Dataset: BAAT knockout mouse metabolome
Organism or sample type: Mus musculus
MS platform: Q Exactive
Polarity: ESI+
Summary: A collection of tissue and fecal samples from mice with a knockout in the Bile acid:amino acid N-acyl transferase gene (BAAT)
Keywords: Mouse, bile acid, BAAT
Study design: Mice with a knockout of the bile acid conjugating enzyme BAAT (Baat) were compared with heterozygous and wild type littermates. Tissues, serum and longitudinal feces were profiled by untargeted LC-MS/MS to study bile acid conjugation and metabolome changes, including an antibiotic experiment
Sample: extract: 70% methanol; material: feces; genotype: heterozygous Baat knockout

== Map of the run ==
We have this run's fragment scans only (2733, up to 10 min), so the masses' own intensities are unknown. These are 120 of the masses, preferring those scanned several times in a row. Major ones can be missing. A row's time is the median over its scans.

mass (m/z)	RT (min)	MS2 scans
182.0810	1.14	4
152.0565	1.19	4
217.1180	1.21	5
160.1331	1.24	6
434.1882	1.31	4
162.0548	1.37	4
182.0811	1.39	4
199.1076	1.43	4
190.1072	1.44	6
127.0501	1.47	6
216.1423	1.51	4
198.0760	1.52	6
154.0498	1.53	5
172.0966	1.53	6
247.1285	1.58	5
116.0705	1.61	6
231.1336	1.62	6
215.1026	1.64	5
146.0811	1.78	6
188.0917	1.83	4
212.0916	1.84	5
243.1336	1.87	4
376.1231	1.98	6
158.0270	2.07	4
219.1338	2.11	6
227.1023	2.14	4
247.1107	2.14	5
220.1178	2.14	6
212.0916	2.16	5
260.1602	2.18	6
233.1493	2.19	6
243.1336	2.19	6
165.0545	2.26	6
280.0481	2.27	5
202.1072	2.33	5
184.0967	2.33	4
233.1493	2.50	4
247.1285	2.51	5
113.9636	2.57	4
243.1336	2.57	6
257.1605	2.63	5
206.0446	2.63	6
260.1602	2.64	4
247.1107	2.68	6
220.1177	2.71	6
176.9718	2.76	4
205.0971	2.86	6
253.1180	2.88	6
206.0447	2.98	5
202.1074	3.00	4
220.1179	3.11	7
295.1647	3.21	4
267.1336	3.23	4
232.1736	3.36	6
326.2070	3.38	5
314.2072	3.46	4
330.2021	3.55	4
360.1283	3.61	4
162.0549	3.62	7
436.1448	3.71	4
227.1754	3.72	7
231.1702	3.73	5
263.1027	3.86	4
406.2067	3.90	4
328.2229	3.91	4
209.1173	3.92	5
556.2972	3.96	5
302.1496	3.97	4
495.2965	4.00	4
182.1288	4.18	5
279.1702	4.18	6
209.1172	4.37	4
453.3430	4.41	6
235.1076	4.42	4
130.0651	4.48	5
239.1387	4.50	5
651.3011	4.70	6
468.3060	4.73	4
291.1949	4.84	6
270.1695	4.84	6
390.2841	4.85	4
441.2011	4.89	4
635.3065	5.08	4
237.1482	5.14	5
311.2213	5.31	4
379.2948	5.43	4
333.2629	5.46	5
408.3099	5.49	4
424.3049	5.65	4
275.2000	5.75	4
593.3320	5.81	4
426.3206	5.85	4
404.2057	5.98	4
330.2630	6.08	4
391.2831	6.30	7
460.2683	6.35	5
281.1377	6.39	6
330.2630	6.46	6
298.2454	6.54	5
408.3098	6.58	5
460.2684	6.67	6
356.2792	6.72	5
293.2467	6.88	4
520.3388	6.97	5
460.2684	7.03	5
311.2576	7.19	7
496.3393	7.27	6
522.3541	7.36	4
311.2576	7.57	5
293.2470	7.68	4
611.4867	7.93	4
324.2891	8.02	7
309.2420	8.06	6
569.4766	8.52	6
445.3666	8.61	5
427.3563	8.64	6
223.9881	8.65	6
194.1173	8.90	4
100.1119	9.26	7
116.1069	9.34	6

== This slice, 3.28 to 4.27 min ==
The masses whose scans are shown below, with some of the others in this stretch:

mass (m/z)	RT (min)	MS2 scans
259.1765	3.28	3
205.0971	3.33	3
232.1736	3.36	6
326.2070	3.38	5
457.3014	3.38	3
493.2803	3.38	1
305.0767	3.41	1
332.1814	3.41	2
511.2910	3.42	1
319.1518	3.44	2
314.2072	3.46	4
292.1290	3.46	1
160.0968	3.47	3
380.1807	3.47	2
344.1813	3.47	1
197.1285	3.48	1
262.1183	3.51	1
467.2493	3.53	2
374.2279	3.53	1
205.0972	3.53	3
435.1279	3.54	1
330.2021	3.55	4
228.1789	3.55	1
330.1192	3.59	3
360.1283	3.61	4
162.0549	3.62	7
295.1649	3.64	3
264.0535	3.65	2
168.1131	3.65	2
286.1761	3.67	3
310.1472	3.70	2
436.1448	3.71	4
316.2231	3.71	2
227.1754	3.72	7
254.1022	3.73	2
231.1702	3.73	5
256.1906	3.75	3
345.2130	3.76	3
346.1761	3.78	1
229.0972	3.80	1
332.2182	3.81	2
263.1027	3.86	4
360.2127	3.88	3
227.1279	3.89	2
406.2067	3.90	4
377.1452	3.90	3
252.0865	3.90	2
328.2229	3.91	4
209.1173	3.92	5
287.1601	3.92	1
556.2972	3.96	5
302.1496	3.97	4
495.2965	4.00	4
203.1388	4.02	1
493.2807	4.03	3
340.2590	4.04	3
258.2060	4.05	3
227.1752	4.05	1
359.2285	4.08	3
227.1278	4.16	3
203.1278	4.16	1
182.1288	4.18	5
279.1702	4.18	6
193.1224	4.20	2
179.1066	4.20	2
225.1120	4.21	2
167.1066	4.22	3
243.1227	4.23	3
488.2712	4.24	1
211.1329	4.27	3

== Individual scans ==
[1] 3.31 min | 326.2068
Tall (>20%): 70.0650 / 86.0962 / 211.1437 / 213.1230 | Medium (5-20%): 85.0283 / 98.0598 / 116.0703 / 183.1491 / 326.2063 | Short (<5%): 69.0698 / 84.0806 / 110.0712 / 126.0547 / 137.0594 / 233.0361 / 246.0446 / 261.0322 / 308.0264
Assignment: [M+H]+ of C16H27N3O4; a weak lead is Ile-Pro-Pro, CCC(C)C(N)C(=O)N1CCCC1C(=O)N1CCCC1C(=O)O or something close to it. Likely class: Polypeptides.
Annotated peaks:
326.2063 C16H28N3O4+ (precursor)
213.1230 C10H17N2O3+
211.1437 C11H19N2O2+
183.1491 C10H19N2O+
116.0703 C5H10NO2+
98.0598 C5H8NO+
86.0962 C5H12N+
85.0283 C4H5O2+
70.0650 C4H8N+

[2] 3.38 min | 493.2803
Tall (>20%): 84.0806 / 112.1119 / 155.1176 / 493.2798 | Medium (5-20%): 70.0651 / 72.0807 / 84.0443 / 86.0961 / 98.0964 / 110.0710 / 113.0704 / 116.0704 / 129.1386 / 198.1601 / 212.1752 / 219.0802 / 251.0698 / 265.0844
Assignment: [M+H]+ of C28H36N4O4; a weak lead is O=C1CC2NCCCNCCCCN(CCCN1)C(=O)C1c3c(cccc32)OC1c1ccc(O)cc1 or something close to it.
Annotated peaks:
493.2798 C28H37N4O4+ (precursor)
265.0844 C15H11N3O2+•
251.0698 C16H11O3+
219.0802 C16H11O+
212.1752 C11H22N3O+
198.1601 C10H20N3O+
155.1176 C8H15N2O+
129.1386 C7H17N2+
116.0704 C5H10NO2+
113.0704 C5H9N2O+
112.1119 C7H14N+
110.0710 C5H8N3+
98.0964 C6H12N+
86.0961 C5H12N+
84.0806 C5H10N+
84.0443 C4H6NO+
72.0807 C4H10N+
70.0651 C4H8N+

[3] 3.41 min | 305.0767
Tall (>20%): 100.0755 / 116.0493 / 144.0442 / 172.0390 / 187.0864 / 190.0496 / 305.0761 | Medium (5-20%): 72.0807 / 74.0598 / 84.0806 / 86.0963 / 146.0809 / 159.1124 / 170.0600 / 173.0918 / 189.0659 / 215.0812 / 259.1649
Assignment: [M+H]+ of C14H12N2O6; a weak lead is 2-(2-oxo-1,2-dihydroquinoline-4-carboxamido)succinic acid, O=C(O)CC(NC(=O)c1cc(O)nc2ccccc12)C(=O)O or something close to it. Likely class: Carboxylic acids and derivatives.
Annotated peaks:
305.0761 C14H13N2O6+ (precursor)
215.0812 C12H11N2O2+ (C2H2O4 lost)
190.0496 C10H8NO3+
189.0659 C10H9N2O2+
187.0864 C11H11N2O+
172.0390 C10H6NO2+
170.0600 C11H8NO+
144.0442 C9H6NO+
116.0493 C8H6N+
Chance of each structure for C14H12N2O6 [M+H]+:
2-(2-oxo-1,2-dihydroquinoline-4-carboxamido)succinic acid, O=C(O)CC(NC(=O)c1cc(O)nc2ccccc12)C(=O)O, p=17%
not listed, p=83%

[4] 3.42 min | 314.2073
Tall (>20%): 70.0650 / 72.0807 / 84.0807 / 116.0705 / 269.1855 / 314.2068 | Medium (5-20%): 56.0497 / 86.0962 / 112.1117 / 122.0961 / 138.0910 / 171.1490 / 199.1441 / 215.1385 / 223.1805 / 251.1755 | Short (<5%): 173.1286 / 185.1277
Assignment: Ion formula probably C15H28N3O4+. A better scan would help confirm this.
Annotated peaks:
314.2068 C15H28N3O4+ (precursor)
269.1855 C14H25N2O3+ (CH3NO lost)
251.1755 C14H23N2O2+ (CH5NO2 lost)
223.1805 C13H23N2O+ (C2H5NO3 lost)
215.1385 C10H19N2O3+ (C5H9NO lost)
199.1441 C10H19N2O2+
185.1277 C9H17N2O2+
173.1286 C8H17N2O2+
171.1490 C9H19N2O+
138.0910 C8H12NO+
122.0961 C8H12N+
116.0705 C5H10NO2+
112.1117 C7H14N+
86.0962 C5H12N+
84.0807 C5H10N+
72.0807 C4H10N+
70.0650 C4H8N+
56.0497 C3H6N+

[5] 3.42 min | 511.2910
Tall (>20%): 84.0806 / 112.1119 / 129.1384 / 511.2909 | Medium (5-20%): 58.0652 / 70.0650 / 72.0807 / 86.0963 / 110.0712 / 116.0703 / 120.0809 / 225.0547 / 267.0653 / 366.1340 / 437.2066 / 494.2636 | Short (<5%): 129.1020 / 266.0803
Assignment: Ion formula probably C28H39N4O5+. This ion alone may not settle the call.
Annotated peaks:
511.2909 C28H39N4O5+ (precursor)
494.2636 C28H36N3O5+ (NH3 lost)
437.2066 C25H29N2O5+ (C3H10N2 lost)
366.1340 C21H20NO5+
266.0803 C16H12NO3+
225.0547 C14H9O3+
129.1384 C7H17N2+
129.1020 C6H13N2O+
120.0809 C8H10N+
116.0703 C5H10NO2+
112.1119 C7H14N+
110.0712 C5H8N3+
86.0963 C5H12N+
84.0806 C5H10N+
72.0807 C4H10N+
70.0650 C4H8N+
58.0652 C3H8N+

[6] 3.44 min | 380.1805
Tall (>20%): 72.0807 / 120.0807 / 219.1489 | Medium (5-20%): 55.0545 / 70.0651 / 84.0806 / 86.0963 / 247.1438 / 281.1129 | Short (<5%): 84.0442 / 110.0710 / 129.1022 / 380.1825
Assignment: [M+H]+ of C18H25N3O6; a weak lead is Val-Phe-Asp, CC(C)C(N)C(=O)NC(Cc1ccccc1)C(=O)NC(CC(=O)O)C(=O)O or something close to it. Likely class: Polypeptides.
Annotated peaks:
380.1825 C18H26N3O6+ (precursor)
281.1129 C13H17N2O5+ (C5H9NO lost)
247.1438 C14H19N2O2+
219.1489 C13H19N2O+
120.0807 C8H10N+
86.0963 C5H12N+
84.0806 C5H10N+
72.0807 C4H10N+
70.0651 C4H8N+
55.0545 C4H7+

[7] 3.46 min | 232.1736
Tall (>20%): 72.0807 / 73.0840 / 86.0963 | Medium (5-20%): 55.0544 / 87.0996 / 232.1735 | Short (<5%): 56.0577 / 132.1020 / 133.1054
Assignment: C11H23N2O3+; most likely C11H22N2O3 as [M+H]+. No structure assigned. Likely class: Carboxylic acids and derivatives. What was isolated is the M+1 isotope of that ion.

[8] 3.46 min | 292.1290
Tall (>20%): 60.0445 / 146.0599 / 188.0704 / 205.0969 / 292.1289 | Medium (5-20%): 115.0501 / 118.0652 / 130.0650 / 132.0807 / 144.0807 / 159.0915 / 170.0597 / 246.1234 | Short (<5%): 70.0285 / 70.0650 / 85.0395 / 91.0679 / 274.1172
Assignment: [M+H]+ of C14H17N3O4; probably NC(CO)C(=O)NC(Cc1c[nH]c2ccccc12)C(=O)O or a near isomer. Likely class: Carboxylic acids and derivatives.
Annotated peaks:
292.1289 C14H18N3O4+ (precursor)
246.1234 C13H16N3O2+ (CH2O2 lost)
205.0969 C11H13N2O2+ (C3H5NO2 lost)
188.0704 C11H10NO2+
170.0597 C11H8NO+
159.0915 C10H11N2+
146.0599 C9H8NO+
144.0807 C10H10N+
132.0807 C9H10N+
130.0650 C9H8N+
118.0652 C8H8N+
115.0501 C4H7N2O2+
60.0445 C2H6NO+

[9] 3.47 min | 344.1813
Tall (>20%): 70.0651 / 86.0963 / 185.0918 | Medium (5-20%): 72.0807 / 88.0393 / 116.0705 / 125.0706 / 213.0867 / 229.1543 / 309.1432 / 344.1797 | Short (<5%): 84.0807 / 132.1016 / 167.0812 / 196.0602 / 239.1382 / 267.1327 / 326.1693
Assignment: [M+H]+ of C15H25N3O6; a weak lead is Asp-Pro-Ile, CCC(C)C(NC(=O)C1CCCN1C(=O)C(N)CC(=O)O)C(=O)O or something close to it. Likely class: Carboxylic acids and derivatives.
Annotated peaks:
344.1797 C15H26N3O6+ (precursor)
309.1432 C15H21N2O5+ (H2O + NH3 lost)
229.1543 C11H21N2O3+
213.0867 C9H13N2O4+
185.0918 C8H13N2O3+
125.0706 C6H9N2O+
116.0705 C5H10NO2+
88.0393 C3H6NO2+
86.0963 C5H12N+
84.0807 C5H10N+
72.0807 C4H10N+
70.0651 C4H8N+
Chance of each structure for C15H25N3O6 [M+H]+:
Asp-Pro-Ile, CCC(C)C(NC(=O)C1CCCN1C(=O)C(N)CC(=O)O)C(=O)O, p=24%
Asp-Pro-Leu, CC(C)CC(NC(=O)C1CCCN1C(=O)C(N)CC(=O)O)C(=O)O, p=16%
not listed, p=60%

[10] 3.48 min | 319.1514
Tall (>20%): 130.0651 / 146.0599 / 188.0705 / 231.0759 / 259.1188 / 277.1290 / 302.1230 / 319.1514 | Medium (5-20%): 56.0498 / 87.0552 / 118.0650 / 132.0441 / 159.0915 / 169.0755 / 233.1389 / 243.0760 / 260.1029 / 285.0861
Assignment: Ion formula probably C14H19N6O3+. A better scan would help confirm this.
Annotated peaks:
319.1514 C14H19N6O3+ (precursor)
277.1290 C13H17N4O3+ (CH2N2 lost)
260.1029 C13H14N3O3+ (CH5N3 lost)
259.1188 C13H15N4O2+ (CH4N2O lost)
233.1389 C12H17N4O+ (C2H2N2O2 lost)
231.0759 C12H11N2O3+ (C2H8N4 lost)
188.0705 C11H10NO2+
169.0755 C11H9N2+
159.0915 C10H11N2+
146.0599 C9H8NO+
132.0441 C8H6NO+
130.0651 C9H8N+
118.0650 C8H8N+
87.0552 C3H7N2O+
56.0498 C3H6N+

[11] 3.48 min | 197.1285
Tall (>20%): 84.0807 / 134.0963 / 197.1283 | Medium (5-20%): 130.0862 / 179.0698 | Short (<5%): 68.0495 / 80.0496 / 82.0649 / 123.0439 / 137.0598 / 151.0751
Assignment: Tentatively alpha-Amino-1H-pyrrole-1-hexanoic acid, NC(CCCCn1cccc1)C(=O)O (C10H16N2O2, [M+H]+). Likely class: Carboxylic acids and derivatives.
Annotated peaks:
197.1283 C10H17N2O2+ (precursor)
134.0963 C9H12N+ (CH5NO2 lost)
130.0862 C6H12NO2+ (C4H5N lost)
123.0439 C7H7O2+ (C3H10N2 lost)
84.0807 C5H10N+
80.0496 C5H6N+
Chance of each structure for C10H16N2O2 [M+H]+:
alpha-Amino-1H-pyrrole-1-hexanoic acid, NC(CCCCn1cccc1)C(=O)O, p=62%
Amyclenomycin, NC1C=CC(CCC(N)C(=O)O)C=C1, p=3%
not listed, p=35%

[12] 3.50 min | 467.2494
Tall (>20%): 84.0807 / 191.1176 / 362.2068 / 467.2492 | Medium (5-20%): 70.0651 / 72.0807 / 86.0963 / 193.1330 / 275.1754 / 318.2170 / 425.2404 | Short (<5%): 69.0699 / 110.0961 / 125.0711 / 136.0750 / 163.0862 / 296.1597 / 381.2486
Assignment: Ion formula probably C22H35N4O7+. Likely class: Carboxylic acids and derivatives.
Annotated peaks:
467.2492 C22H35N4O7+ (precursor)
381.2486 C19H33N4O4+ (C3H2O3 lost)
362.2068 C19H28N3O4+
318.2170 C18H28N3O2+
296.1597 C14H22N3O4+
275.1754 C16H23N2O2+
193.1330 C11H17N2O+
191.1176 C11H15N2O+
163.0862 C9H11N2O+
136.0750 C8H10NO+
125.0711 C6H9N2O+
110.0961 C7H12N+
86.0963 C5H12N+
84.0807 C5H10N+
72.0807 C4H10N+
70.0651 C4H8N+
69.0699 C5H9+
Chance of each structure for C22H34N4O7 [M+H]+:
CC(=O)NC(CCCCN=c1ccn(CCCCC(NC(C)=O)C(=O)O)c(C)c1O)C(=O)O, p=11%
not listed, p=89%

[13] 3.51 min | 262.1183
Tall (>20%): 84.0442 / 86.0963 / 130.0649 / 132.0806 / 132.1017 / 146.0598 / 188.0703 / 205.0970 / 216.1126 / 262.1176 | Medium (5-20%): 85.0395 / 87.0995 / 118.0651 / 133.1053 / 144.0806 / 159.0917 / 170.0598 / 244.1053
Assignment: [M+H]+ of C13H15N3O3; probably Glycyl-tryptophan, NCC(=O)NC(Cc1c[nH]c2ccccc12)C(=O)O or a near isomer. Likely class: Carboxylic acids and derivatives.
Annotated peaks:
262.1176 C13H16N3O3+ (precursor)
216.1126 C12H14N3O+ (CH2O2 lost)
205.0970 C11H13N2O2+ (C2H3NO lost)
188.0703 C11H10NO2+ (C2H6N2O lost)
170.0598 C11H8NO+ (C2H8N2O2 lost)
159.0917 C10H11N2+
146.0598 C9H8NO+
144.0806 C10H10N+
132.0806 C9H10N+
130.0649 C9H8N+
118.0651 C8H8N+
86.0963 C5H12N+
85.0395 C3H5N2O+
84.0442 C4H6NO+

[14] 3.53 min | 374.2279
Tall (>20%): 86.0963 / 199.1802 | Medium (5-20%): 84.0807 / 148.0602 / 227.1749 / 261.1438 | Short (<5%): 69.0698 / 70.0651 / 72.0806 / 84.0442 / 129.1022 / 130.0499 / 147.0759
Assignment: [M+H]+ of C17H31N3O6; a weak lead is Ile-Ile-Glu, CCC(C)C(N)C(=O)NC(C(=O)NC(CCC(=O)O)C(=O)O)C(C)CC or something close to it.
Annotated peaks:
261.1438 C11H21N2O5+
227.1749 C12H23N2O2+
199.1802 C11H23N2O+
148.0602 C5H10NO4+
147.0759 C5H11N2O3+
130.0499 C5H8NO3+
86.0963 C5H12N+
84.0807 C5H10N+
84.0442 C4H6NO+
72.0806 C4H10N+
69.0698 C5H9+
Chance of each structure for C17H31N3O6 [M+H]+:
Ile-Ile-Glu, CCC(C)C(N)C(=O)NC(C(=O)NC(CCC(=O)O)C(=O)O)C(C)CC, p=17%
Leu-Leu-Glu, CC(C)CC(N)C(=O)NC(CC(C)C)C(=O)NC(CCC(=O)O)C(=O)O, p=10%
Ile-Leu-Glu, CCC(C)C(N)C(=O)NC(CC(C)C)C(=O)NC(CCC(=O)O)C(=O)O, p=7%
Leu-Ile-Glu, CCC(C)C(NC(=O)C(N)CC(C)C)C(=O)NC(CCC(=O)O)C(=O)O, p=5%
not listed, p=61%

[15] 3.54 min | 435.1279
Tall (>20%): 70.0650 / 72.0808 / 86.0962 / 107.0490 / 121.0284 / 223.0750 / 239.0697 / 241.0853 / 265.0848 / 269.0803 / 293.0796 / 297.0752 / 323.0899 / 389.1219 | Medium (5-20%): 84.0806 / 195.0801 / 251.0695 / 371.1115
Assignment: Mass differences fit CH2O2 to 389.1219, CH2O2 + H2O to 371.1115. Small ions: 107.0490 C7H7O+, 86.0962 C5H12N+, 84.0806 C5H10N+, 72.0808 C4H10N+, 70.0650 C4H8N+.

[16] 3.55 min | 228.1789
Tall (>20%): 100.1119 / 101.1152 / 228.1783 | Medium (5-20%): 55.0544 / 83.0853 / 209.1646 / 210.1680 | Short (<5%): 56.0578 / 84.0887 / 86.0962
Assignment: Ion formula C12H23N2O2+; adduct and structure open. What was isolated is the M+1 isotope of that ion.

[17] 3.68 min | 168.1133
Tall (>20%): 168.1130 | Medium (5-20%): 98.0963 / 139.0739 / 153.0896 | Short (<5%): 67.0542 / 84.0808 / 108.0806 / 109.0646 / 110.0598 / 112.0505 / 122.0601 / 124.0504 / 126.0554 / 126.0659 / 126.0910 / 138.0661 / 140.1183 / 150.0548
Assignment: Ion formula probably C8H14N3O+.
Annotated peaks:
168.1130 C8H14N3O+ (precursor)
153.0896 C7H11N3O+•
140.1183 C7H14N3+ (CO lost)
139.0739 C6H9N3O+•
138.0661 C6H8N3O+ (C2H6 lost)
126.0910 C7H12NO+ (CH2N2 lost)
126.0659 C5H8N3O+ (C3H6 lost)
124.0504 C5H6N3O+ (C3H8 lost)
122.0601 C7H8NO+ (CH6N2 lost)
112.0505 C4H6N3O+ (C4H8 lost)
110.0598 C6H8NO+ (C2H6N2 lost)
109.0646 C7H9O+ (CH5N3 lost)
108.0806 C7H10N+ (CH4N2O lost)
98.0963 C6H12N+ (C2H2N2O lost)
84.0808 C5H10N+ (C3H4N2O lost)
67.0542 C5H7+

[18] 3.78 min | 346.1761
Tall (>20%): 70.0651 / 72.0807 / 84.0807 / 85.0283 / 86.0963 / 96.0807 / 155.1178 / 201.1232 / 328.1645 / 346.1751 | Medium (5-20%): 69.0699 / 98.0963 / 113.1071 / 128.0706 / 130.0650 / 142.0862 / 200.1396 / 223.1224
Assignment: Ion formula probably C18H24N3O4+.
Annotated peaks:
346.1751 C18H24N3O4+ (precursor)
328.1645 C18H22N3O3+ (H2O lost)
223.1224 C15H15N2+
201.1232 C9H17N2O3+
200.1396 C9H18N3O2+
155.1178 C8H15N2O+
142.0862 C7H12NO2+
130.0650 C9H8N+
128.0706 C6H10NO2+
113.1071 C6H13N2+
98.0963 C6H12N+
96.0807 C6H10N+
86.0963 C5H12N+
85.0283 C4H5O2+
84.0807 C5H10N+
72.0807 C4H10N+
70.0651 C4H8N+
69.0699 C5H9+
Chance of each structure for C18H23N3O4 [M+H]+:
CC(=O)NC(CCCCNCC(=O)c1c[nH]c2ccccc12)C(=O)O (in silico), p=16%
not listed, p=84%

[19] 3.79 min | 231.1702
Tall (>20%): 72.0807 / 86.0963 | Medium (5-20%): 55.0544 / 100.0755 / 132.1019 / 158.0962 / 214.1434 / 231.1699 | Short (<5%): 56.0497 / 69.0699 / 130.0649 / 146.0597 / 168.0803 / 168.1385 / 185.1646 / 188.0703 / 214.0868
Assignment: C11H23N2O3+; most likely C11H22N2O3 as [M+H]+. No structure assigned. Likely class: Carboxylic acids and derivatives.
Annotated peaks:
231.1699 C11H23N2O3+ (precursor)
214.1434 C11H20NO3+ (NH3 lost)
132.1019 C6H14NO2+ (C5H9NO lost)
100.0755 C5H10NO+
86.0963 C5H12N+
72.0807 C4H10N+
55.0544 C4H7+
Chance of each structure for C11H22N2O3 [M+H]+:
Valylleucine, CC(C)CC(NC(=O)C(N)C(C)C)C(=O)O, p=20%
ValylIsoleucine, CCC(C)C(NC(=O)C(N)C(C)C)C(=O)O, p=8%
2-(5-aminopentanoylamino)-4-methylpentanoic acid, CC(C)CC(NC(=O)CCCCN)C(=O)O, p=5%
not listed, p=67%

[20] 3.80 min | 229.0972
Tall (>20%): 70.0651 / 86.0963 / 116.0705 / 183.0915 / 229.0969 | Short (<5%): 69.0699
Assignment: Ion formula probably C13H13N2O2+. A better scan would help confirm this.

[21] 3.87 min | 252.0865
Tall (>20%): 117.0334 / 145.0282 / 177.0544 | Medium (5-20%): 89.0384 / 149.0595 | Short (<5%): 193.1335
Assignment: Ion formula C12H14NO5+; adduct and structure open.
Annotated peaks:
177.0544 C10H9O3+ (C2H5NO2 lost)
149.0595 C9H9O2+
145.0282 C9H5O2+
117.0334 C8H5O+
89.0384 C7H5+

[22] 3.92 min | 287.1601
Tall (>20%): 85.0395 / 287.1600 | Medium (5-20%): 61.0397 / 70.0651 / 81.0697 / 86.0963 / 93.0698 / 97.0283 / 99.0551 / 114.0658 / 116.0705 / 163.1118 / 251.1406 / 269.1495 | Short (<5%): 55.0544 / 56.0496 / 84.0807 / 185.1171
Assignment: Ion formula probably C13H23N2O5+. A better scan would help confirm this.
Annotated peaks:
287.1600 C13H23N2O5+ (precursor)
269.1495 C13H21N2O4+ (H2O lost)
185.1171 C10H17O3+
163.1118 C11H15O+
116.0705 C5H10NO2+
99.0551 C4H7N2O+
97.0283 C5H5O2+
93.0698 C7H9+
86.0963 C5H12N+
85.0395 C3H5N2O+
84.0807 C5H10N+
81.0697 C6H9+
70.0651 C4H8N+
56.0496 C3H6N+
55.0544 C4H7+

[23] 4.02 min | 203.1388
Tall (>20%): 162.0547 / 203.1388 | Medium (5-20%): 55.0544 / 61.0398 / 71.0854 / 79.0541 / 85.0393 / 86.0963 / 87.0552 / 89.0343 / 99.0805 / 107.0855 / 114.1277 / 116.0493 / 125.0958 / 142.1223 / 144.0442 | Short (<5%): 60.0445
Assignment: Ion formula C9H19N2O3+; adduct and structure open. A better scan would help confirm this. Much of the strong signal is not assigned to this ion.

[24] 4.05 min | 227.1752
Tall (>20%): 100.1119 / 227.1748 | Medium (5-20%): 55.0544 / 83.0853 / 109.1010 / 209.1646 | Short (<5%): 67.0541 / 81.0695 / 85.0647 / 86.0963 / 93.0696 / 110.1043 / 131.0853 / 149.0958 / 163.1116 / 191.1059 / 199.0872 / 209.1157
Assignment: Ion formula probably C12H23N2O2+.
Annotated peaks:
227.1748 C12H23N2O2+ (precursor)
209.1646 C12H21N2O+ (H2O lost)
109.1010 C8H13+
100.1119 C6H14N+
86.0963 C5H12N+
85.0647 C5H9O+
83.0853 C6H11+
81.0695 C6H9+
67.0541 C5H7+
55.0544 C4H7+

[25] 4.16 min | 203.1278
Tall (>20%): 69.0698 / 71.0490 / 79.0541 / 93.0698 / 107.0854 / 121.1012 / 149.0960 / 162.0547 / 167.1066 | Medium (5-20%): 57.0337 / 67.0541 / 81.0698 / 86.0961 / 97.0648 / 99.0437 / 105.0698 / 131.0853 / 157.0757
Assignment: Mass differences fit 2 H2O to 167.1066, 3 H2O to 149.0960. Small ions: 157.0757 C10H9N2+, 99.0437 C5H7O2+, 97.0648 C6H9O+, 86.0961 C5H12N+, 81.0698 C6H9+, 71.0490 C4H7O+, 69.0698 C5H9+, 67.0541 C5H7+, 57.0337 C3H5O+.

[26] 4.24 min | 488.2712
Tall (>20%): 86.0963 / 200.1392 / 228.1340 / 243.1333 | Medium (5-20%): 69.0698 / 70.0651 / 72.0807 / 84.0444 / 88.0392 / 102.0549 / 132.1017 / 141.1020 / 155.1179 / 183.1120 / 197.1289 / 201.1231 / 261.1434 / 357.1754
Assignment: C21H38N5O8+; most likely C21H37N5O8 as [M+H]+. No structure assigned.
Annotated peaks:
357.1754 C15H25N4O6+
261.1434 C11H21N2O5+
243.1333 C11H19N2O4+
228.1340 C10H18N3O3+
201.1231 C9H17N2O3+
200.1392 C9H18N3O2+
197.1289 C10H17N2O2+
183.1120 C9H15N2O2+
155.1179 C8H15N2O+
141.1020 C7H13N2O+
132.1017 C6H14NO2+
102.0549 C4H8NO2+
88.0392 C3H6NO2+
86.0963 C5H12N+
84.0444 C4H6NO+
72.0807 C4H10N+
70.0651 C4H8N+
69.0698 C5H9+

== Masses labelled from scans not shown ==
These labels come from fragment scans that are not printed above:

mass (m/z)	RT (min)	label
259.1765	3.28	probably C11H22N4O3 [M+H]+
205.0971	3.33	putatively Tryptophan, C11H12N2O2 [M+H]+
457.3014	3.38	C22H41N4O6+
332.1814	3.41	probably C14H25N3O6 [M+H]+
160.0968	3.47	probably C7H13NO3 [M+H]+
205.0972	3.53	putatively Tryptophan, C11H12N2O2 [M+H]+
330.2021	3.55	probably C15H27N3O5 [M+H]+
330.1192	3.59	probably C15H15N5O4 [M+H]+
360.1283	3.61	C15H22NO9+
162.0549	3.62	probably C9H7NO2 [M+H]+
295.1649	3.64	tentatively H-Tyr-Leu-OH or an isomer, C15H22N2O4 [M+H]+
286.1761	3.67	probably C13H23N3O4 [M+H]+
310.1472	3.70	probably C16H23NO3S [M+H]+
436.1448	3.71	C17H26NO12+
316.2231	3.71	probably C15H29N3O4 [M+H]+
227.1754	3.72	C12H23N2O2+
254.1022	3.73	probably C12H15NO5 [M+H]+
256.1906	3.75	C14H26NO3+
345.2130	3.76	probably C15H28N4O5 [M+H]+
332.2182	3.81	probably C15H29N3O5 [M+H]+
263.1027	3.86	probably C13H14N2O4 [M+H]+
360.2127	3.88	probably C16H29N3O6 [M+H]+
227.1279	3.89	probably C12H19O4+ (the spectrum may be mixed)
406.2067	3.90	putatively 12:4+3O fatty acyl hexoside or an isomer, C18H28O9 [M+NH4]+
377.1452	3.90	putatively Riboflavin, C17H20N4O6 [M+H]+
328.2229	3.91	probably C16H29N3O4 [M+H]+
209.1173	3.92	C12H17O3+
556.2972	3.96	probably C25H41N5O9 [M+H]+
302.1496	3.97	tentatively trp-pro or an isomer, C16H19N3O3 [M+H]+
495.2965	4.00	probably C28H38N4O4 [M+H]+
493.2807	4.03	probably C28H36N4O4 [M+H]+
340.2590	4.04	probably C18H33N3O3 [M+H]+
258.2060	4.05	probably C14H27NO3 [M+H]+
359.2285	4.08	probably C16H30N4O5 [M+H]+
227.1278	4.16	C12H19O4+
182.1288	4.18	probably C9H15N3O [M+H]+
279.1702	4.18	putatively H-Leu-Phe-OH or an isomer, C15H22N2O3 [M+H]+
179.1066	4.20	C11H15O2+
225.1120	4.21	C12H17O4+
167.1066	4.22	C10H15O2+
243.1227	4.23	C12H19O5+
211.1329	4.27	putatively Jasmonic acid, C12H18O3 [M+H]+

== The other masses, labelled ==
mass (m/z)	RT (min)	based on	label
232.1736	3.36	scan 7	perhaps an isotope peak of C11H23N2O3+
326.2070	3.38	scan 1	tentatively Ile-Pro-Pro or an isomer, C16H27N3O4 [M+H]+
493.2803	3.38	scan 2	tentatively O=C1CC2NCCCNCCCCN(CCCN1)C(=O)C1c3c(cccc32)OC1c1ccc(O)cc1 or an isomer, C28H36N4O4 [M+H]+
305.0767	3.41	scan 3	tentatively 2-(2-oxo-1,2-dihydroquinoline-4-carboxamido)succinic acid or an isomer, C14H12N2O6 [M+H]+
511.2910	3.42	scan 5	tentatively C28H39N4O5+
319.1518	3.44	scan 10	tentatively C14H19N6O3+
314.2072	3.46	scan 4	tentatively C15H28N3O4+
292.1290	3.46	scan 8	likely NC(CO)C(=O)NC(Cc1c[nH]c2ccccc12)C(=O)O or an isomer, C14H17N3O4 [M+H]+
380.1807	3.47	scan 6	tentatively Val-Phe-Asp or an isomer, C18H25N3O6 [M+H]+
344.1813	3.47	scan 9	tentatively Asp-Pro-Ile or an isomer, C15H25N3O6 [M+H]+
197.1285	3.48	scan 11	tentatively alpha-Amino-1H-pyrrole-1-hexanoic acid, C10H16N2O2 [M+H]+
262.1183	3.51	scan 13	likely Glycyl-tryptophan or an isomer, C13H15N3O3 [M+H]+
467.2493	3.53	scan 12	tentatively C22H35N4O7+
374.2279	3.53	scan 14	tentatively Ile-Ile-Glu or an isomer, C17H31N3O6 [M+H]+
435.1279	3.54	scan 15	unknown
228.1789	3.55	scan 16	perhaps an isotope peak of C12H23N2O2+
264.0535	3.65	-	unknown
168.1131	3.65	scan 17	tentatively C8H14N3O+
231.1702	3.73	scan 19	probably C11H22N2O3 [M+H]+
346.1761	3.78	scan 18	tentatively C18H24N3O4+
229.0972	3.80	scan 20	tentatively C13H13N2O2+
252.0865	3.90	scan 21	C12H14NO5+
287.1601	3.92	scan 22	tentatively C13H23N2O5+
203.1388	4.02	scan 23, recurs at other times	probably C9H19N2O3+ (the spectrum may be mixed) (perhaps background, or a peak's tail)
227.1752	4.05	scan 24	tentatively C12H23N2O2+
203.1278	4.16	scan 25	unknown
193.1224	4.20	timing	probably [M+H-H2O]+ of the molecule that gives 211.1329 (putatively Jasmonic acid)
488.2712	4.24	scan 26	probably C21H37N5O8 [M+H]+

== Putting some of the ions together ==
- At 4.27 min, 2 masses probably come from one molecule, putatively Jasmonic acid (C12H18O3): 211.1329 [M+H]+ and 193.1224 [M+H-H2O]+.